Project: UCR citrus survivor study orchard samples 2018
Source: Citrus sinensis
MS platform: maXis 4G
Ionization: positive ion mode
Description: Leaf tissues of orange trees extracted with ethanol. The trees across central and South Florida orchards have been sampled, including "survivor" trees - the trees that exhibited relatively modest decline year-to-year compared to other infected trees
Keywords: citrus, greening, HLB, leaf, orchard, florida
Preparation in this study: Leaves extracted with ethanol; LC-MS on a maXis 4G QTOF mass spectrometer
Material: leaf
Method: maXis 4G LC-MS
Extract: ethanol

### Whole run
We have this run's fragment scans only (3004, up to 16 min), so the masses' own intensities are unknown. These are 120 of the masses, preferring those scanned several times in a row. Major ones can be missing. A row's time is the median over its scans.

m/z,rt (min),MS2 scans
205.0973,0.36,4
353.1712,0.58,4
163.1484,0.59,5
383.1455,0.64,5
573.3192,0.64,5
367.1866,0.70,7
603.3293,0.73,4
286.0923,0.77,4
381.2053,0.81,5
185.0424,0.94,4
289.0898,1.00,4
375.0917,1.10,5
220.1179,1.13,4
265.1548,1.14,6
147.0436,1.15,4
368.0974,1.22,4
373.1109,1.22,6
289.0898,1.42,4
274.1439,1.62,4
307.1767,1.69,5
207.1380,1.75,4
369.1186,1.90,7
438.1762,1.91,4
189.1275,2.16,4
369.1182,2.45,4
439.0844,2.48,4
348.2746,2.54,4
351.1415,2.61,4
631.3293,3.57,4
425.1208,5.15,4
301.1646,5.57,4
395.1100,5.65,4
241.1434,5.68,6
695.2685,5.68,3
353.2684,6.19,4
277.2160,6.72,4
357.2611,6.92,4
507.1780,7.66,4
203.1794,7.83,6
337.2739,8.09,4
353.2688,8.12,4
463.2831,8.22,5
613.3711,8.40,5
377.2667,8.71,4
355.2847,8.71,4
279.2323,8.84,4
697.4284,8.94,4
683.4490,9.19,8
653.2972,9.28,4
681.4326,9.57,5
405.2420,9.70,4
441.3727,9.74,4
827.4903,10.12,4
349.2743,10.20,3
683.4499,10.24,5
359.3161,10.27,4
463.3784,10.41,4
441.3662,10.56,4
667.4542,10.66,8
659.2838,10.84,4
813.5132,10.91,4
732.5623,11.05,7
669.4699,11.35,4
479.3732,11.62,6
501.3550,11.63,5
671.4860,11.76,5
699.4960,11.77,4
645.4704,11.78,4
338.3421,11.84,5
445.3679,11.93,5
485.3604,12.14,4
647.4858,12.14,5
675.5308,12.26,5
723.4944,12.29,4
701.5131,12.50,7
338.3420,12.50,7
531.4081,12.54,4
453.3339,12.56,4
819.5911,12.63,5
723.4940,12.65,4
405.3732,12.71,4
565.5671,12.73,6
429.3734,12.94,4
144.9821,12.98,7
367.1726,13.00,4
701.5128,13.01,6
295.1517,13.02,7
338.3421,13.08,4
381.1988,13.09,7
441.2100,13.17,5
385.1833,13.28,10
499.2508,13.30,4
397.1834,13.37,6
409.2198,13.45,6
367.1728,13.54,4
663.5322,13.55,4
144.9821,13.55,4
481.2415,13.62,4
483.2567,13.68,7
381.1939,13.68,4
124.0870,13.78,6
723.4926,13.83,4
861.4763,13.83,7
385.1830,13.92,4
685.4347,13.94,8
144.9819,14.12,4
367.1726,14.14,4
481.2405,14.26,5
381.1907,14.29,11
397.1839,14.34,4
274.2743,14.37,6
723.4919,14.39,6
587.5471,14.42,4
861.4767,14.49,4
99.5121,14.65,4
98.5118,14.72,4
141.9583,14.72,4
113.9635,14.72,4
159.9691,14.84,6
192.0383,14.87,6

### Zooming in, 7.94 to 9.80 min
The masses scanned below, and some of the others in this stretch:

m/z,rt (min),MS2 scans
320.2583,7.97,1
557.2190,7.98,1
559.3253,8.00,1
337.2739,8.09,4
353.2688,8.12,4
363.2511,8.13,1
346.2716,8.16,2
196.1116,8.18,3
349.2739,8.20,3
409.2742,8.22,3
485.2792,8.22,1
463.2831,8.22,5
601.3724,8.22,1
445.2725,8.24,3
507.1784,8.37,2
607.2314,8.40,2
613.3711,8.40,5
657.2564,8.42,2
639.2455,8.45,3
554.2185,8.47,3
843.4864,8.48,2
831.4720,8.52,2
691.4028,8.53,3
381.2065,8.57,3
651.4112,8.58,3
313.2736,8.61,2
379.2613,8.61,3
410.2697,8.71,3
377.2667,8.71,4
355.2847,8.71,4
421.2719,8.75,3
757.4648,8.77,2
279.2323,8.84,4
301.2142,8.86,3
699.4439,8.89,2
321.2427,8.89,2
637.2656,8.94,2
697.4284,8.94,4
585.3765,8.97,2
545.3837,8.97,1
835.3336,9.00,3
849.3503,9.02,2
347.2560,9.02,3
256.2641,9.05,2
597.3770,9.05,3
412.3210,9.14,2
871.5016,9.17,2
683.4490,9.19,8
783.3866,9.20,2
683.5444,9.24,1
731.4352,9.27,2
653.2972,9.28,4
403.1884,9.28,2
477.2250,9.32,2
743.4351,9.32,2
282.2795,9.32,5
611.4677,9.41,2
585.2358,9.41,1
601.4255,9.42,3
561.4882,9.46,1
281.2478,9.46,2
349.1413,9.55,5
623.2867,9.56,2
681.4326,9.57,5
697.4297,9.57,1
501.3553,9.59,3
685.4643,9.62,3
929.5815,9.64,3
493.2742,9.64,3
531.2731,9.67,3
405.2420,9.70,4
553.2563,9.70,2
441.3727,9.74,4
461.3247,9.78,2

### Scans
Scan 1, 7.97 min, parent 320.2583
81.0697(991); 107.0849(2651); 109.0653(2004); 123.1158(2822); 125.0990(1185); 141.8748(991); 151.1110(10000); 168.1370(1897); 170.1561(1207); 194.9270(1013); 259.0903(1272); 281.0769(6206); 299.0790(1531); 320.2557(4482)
Ion formula C20H34NO2+; adduct and structure open. Estimated probability 1.00.
Assigned peaks:
  81.0697 C6H9+
  107.0849 C8H11+
  109.0653 C7H9O+
  123.1158 C9H15+
  151.1110 C10H15O+
  320.2557 C20H34NO2+ precursor

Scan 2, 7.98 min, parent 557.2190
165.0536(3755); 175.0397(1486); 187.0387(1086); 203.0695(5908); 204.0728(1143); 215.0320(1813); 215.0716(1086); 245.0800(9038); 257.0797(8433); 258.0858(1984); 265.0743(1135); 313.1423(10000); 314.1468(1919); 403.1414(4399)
Ion C33H33O8+, likely [M+H]+ of C33H32O8; structure open. Estimated probability 0.93. Class: Coumarins and derivatives.
Possible structures for C33H32O8 [M+H]+ (probability):
  C=CC(C)(C)c1c2c(c(OC3c4c(ccc5ccc(=O)oc45)OC(C)(C)C3O)c3ccc(=O)oc13)C=CC(C)(C)O2 (18%)
  other (82%)
Assigned peaks:
  165.0536 C9H9O3+
  175.0397 C10H7O3+
  187.0387 C11H7O3+
  203.0695 C12H11O3+
  245.0800 C14H13O4+
  257.0797 C15H13O4+
  313.1423 C19H21O4+

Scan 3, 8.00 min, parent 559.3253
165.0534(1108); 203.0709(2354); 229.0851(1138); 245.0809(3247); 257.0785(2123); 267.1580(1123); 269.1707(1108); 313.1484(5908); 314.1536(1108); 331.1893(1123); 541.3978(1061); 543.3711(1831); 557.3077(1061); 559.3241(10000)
Not annotated.

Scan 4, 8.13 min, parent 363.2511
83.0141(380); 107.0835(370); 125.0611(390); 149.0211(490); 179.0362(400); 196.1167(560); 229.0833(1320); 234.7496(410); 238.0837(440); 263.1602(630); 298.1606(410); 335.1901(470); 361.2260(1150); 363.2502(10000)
No annotation.

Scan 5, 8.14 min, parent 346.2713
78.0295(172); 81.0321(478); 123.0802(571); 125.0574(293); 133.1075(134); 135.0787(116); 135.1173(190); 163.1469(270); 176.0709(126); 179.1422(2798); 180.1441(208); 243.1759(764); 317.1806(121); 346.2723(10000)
Ion formula C20H37NNaO2+; adduct and structure open. This ion alone may not settle the call. Estimated probability 0.95.
Assigned peaks:
  123.0802 C8H11O+
  125.0574 C5H10NaO2+
  135.0787 C7H12NaO+
  135.1173 C10H15+
  179.1422 C12H19O+
  346.2723 C20H37NNaO2+ precursor

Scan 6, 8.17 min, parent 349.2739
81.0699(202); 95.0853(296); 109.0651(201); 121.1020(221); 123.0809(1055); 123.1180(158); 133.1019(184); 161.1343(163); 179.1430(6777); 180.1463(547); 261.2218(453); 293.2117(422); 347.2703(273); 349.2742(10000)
Ion C22H37O3+, likely [M+H]+ of C22H36O3; structure open. Estimated probability 0.92.
Possible structures for C22H36O3 [M+H]+ (probability):
  12,15-Epoxy-13,14-dimethyleicosa-10,12,14-trienoic acid, CCCCCc1oc(C=CCCCCCCCCC(=O)O)c(C)c1C (50%)
  10-(4-octylfuran-3-yl)dec-8-enoic acid, CCCCCCCCc1cocc1CC=CCCCCCCC(=O)O (4%)
  other (46%)
Assigned peaks:
  95.0853 C7H11+
  123.0809 C8H11O+
  179.1430 C12H19O+
  261.2218 C18H29O+
  293.2117 C18H29O3+

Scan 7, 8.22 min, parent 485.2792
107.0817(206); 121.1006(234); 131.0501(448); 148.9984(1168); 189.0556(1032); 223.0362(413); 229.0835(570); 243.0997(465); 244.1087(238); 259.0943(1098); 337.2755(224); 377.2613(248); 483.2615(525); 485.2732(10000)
Small ions: 121.1006 C9H13+, 107.0817 C3H11N2O2+.

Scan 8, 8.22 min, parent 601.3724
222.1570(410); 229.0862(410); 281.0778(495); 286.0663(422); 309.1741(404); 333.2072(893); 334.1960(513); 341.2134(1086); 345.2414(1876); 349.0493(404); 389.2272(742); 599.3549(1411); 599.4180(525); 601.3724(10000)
Not annotated.

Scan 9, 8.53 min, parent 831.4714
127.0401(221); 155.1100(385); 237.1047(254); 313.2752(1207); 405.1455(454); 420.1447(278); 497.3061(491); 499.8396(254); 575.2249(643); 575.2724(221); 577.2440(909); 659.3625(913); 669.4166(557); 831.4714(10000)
Losses from the precursor: C6H10O5 to 669.4166.

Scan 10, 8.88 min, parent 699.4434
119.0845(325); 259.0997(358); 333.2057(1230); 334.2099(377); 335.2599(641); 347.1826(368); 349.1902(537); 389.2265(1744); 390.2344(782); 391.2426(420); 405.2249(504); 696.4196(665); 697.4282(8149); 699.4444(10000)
Ranked ion formulas (unconfirmed): C43H57F2N4O2+, score 0.15.

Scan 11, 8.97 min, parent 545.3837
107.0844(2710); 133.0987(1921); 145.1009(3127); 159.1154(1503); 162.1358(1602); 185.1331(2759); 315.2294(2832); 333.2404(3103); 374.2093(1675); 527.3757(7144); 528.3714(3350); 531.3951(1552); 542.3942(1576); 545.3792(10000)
Small ions: 145.1009 C11H13+.

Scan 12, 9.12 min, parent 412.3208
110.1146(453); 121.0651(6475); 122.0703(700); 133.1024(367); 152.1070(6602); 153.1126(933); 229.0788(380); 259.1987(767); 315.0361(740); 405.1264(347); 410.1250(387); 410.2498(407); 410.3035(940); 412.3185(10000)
Ion formula C27H42NO2+; adduct and structure open. Estimated probability 0.99.
Assigned peaks:
  121.0651 C8H9O+
  152.1070 C9H14NO+
  412.3185 C27H42NO2+ precursor

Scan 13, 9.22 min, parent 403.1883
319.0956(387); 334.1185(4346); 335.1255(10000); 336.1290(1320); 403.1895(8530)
Ion C24H28NaO4+, likely [M+Na]+ of C24H28O4; structure open. Estimated probability 0.98.
Possible structures for C24H28O4 [M+Na]+ (probability):
  Ponfolin, C=CC(C)(C)Oc1c2c(c(C(C)(C)C=C)c3oc(=O)ccc13)OC(C)(C)C=C2 (26%)
  Clausarin, C=CC(C)(C)c1cc2c(O)c3c(c(C(C)(C)C=C)c2oc1=O)OC(C)(C)C=C3 (4%)
  other (70%)
Assigned peaks:
  334.1185 C19H19NaO4+•
  335.1255 C19H20NaO4+
  403.1895 C24H28NaO4+ precursor

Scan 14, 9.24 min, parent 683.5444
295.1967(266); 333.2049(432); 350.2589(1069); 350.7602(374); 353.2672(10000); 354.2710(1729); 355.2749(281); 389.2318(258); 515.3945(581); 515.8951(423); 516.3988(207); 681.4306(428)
Ion formula C38H76NaO8+; adduct and structure open. Estimated probability 0.99.
Assigned peaks:
  515.3945 C29H55O7+

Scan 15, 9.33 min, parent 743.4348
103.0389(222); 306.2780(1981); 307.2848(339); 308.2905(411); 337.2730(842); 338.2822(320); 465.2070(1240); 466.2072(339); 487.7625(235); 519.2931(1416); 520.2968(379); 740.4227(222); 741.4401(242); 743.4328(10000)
Small ions: 103.0389 C4H7O3+.

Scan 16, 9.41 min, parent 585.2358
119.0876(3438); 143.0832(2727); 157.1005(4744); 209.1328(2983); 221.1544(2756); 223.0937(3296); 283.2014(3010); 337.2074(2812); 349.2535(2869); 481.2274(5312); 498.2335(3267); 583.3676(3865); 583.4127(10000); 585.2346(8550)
Small ions: 157.1005 C12H13+.

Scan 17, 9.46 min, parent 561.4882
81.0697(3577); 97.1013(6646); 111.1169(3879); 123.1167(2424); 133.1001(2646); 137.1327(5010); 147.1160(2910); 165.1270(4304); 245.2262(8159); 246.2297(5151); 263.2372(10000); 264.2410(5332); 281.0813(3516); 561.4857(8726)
Ion formula C36H65O4+; adduct and structure open. Estimated probability 1.00.
Assigned peaks:
  81.0697 C6H9+
  97.1013 C7H13+
  111.1169 C8H15+
  123.1167 C9H15+
  133.1001 C10H13+
  137.1327 C10H17+
  147.1160 C11H15+
  165.1270 C11H17O+
  245.2262 C18H29+
  263.2372 C18H31O+
  561.4857 C36H65O4+ precursor

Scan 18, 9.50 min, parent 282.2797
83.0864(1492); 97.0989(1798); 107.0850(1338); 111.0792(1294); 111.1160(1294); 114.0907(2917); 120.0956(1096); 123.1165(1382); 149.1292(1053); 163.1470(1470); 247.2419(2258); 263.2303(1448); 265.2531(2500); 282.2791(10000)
Ion formula C18H36NO+; adduct and structure open.

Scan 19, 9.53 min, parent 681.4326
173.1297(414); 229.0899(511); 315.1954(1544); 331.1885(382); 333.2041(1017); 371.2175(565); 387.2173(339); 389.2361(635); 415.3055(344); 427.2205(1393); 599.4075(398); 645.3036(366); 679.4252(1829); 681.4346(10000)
Ion formula probably C39H62NaO8+. A better scan would help confirm this.

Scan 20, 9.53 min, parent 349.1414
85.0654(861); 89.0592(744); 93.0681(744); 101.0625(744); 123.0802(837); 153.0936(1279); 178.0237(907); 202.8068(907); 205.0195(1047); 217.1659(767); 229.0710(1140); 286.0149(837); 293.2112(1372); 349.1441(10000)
Small ions: 123.0802 C8H11O+, 89.0592 C4H9O2+, 85.0654 C5H9O+.

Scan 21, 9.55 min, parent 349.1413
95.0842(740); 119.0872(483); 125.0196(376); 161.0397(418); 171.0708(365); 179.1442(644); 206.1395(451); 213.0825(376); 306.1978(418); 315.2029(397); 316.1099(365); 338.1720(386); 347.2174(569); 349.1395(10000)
Ion formula C20H22NaO4+; adduct and structure open. This ion alone may not settle the call.

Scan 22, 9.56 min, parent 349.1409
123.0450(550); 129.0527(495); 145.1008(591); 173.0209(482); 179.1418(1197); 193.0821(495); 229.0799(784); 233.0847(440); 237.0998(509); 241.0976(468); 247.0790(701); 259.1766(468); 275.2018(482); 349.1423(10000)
Ion formula probably C20H22NaO4+.

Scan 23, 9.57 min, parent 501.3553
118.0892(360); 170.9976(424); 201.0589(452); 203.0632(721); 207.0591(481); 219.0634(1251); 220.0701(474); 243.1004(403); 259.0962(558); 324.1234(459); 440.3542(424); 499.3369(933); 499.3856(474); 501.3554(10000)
Ion formula probably C31H49O5+. A better scan would help confirm this.

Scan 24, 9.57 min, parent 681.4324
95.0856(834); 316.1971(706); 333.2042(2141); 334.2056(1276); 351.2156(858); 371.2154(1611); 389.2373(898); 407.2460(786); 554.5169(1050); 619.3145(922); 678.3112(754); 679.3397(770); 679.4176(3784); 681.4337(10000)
Ion formula probably C39H62NaO8+. A better scan would help confirm this.

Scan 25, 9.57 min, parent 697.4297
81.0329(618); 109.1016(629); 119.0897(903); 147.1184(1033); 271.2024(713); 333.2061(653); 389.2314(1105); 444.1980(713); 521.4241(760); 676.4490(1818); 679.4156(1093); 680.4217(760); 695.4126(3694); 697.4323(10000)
Small ions: 109.1016 C8H13+.

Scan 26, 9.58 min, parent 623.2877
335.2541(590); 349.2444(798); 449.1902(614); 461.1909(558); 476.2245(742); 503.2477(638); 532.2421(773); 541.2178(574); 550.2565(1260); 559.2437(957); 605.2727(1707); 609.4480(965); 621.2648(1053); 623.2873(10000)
Ion formula probably C36H39N4O6+. A better scan would help confirm this. Estimated probability 0.88.
Possible structures for C36H38N4O6 [M+H]+ (probability):
  COC(=O)CCC1=C(C)c2cc3[nH]c(cc4nc(cc5[nH]c(cc1n2)c(CCC(=O)OC)c5C)C(C1CO1)=C4C)c(C1CO1)c3C (11%)
  COC(=O)CCC1=C(C)c2cc3[nH]c(cc4[nH]c(cc5nc(cc1n2)C(CCC(=O)OC)=C5C)c(C1CO1)c4C)c(C1CO1)c3C (11%)
  COC(=O)CCc1c(C)c2cc3nc(cc4nc(cc5[nH]c(cc1[nH]2)c(CCC(=O)OC)c5C)C(CC=O)=C4C)C(CC=O)=C3C (6%)
  other (72%)
Assigned peaks:
  449.1902 C34H25O+
  476.2245 C35H28N2+•
  532.2421 C30H34N3O6+
  541.2178 C31H31N3O6+•
  559.2437 C35H33N3O4+•
  605.2727 C36H37N4O5+
  623.2873 C36H39N4O6+ precursor

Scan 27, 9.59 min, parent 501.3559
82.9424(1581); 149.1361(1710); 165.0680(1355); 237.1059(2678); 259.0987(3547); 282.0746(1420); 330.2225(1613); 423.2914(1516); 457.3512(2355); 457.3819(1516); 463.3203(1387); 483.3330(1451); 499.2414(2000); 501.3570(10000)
Ion formula probably C31H49O5+. A better scan would help confirm this. Some main peaks are unassigned, so the spectrum may be mixed.

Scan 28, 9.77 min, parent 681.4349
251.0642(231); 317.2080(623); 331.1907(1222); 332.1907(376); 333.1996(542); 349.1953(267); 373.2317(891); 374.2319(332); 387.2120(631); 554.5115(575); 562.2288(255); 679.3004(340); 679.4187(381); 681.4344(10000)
Ion formula probably C39H62NaO8+. A better scan would help confirm this.

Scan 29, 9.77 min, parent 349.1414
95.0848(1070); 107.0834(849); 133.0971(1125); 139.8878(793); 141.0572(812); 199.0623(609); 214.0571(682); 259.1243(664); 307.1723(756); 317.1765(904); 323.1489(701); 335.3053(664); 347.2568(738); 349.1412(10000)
Ion formula probably C20H22NaO4+. A better scan would help confirm this.

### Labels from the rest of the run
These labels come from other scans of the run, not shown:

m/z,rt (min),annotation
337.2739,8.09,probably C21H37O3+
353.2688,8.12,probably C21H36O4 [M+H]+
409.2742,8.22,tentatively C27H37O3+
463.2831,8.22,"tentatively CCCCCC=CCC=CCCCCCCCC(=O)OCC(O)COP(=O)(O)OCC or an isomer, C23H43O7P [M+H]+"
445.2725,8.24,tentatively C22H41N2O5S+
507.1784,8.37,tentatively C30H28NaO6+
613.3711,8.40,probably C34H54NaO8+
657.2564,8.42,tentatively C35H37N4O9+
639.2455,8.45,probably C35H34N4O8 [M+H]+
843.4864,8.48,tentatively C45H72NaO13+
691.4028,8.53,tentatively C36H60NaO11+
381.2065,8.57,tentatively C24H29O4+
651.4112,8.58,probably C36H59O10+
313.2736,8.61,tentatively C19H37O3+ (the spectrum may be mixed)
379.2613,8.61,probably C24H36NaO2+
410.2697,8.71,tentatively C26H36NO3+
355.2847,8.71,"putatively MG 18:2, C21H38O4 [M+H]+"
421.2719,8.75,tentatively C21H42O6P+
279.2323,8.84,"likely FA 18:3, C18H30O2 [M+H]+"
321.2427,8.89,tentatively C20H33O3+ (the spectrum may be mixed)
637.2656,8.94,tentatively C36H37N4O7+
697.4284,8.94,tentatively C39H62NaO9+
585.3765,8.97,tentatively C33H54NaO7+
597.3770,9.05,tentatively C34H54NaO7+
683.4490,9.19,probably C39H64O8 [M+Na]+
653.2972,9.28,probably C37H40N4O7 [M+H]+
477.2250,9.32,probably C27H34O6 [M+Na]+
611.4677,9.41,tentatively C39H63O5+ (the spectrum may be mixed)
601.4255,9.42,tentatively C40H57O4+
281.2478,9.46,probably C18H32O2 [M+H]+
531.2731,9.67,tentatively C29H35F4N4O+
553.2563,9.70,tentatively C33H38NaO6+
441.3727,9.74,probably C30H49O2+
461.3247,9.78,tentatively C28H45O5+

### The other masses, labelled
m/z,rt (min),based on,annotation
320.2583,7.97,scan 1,C20H34NO2+
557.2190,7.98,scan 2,probably C33H32O8 [M+H]+
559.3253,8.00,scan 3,unlabelled
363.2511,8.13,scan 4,unlabelled
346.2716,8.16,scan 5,probably C20H37NNaO2+
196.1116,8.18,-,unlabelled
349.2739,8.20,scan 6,probably C22H36O3 [M+H]+
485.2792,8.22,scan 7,unlabelled
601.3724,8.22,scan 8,unlabelled
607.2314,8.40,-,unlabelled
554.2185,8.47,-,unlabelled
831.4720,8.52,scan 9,unlabelled
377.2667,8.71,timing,probably [M+Na]+ of the molecule that gives 355.2847 (putatively MG 18:2)
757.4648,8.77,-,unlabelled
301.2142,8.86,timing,probably [M+Na]+ of the molecule that gives 279.2323 (likely FA 18:3)
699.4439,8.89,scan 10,unlabelled
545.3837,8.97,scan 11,unlabelled
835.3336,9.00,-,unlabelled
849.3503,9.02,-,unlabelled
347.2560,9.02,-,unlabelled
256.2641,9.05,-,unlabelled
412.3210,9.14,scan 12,C27H42NO2+
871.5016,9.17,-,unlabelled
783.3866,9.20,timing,probably [2M+Na]+ of the molecule that gives 403.1884 (C24H28O4)
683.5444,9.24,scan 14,C38H76NaO8+
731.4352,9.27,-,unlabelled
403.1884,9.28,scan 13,probably C24H28O4 [M+Na]+
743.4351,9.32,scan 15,unlabelled
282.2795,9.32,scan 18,probably C18H36NO+
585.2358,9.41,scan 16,unlabelled
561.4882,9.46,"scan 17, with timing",probably [2M+H]+ of the molecule that gives 281.2478 (C18H32O2)
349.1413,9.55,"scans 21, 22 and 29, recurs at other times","probably C20H22NaO4+ (perhaps background, or a peak's tail)"
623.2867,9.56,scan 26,tentatively C36H39N4O6+
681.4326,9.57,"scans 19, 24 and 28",tentatively C39H62NaO8+
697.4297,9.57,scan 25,unlabelled
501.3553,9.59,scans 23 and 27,tentatively C31H49O5+
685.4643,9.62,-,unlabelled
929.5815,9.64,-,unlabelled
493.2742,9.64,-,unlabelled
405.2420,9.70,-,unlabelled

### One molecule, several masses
- At 8.71 min, 2 masses probably come from one molecule, putatively MG 18:2 (C21H38O4): 355.2847 [M+H]+ and 377.2667 [M+Na]+.
- At 8.84 min, 2 masses probably come from one molecule, likely FA 18:3 (C18H30O2): 279.2323 [M+H]+ and 301.2142 [M+Na]+.
- At 9.28 min, 2 masses probably come from one molecule, C24H28O4: 403.1884 [M+Na]+ and 783.3866 [2M+Na]+.
- At 9.46 min, 2 masses probably come from one molecule, C18H32O2: 281.2478 [M+H]+ and 561.4882 [2M+H]+.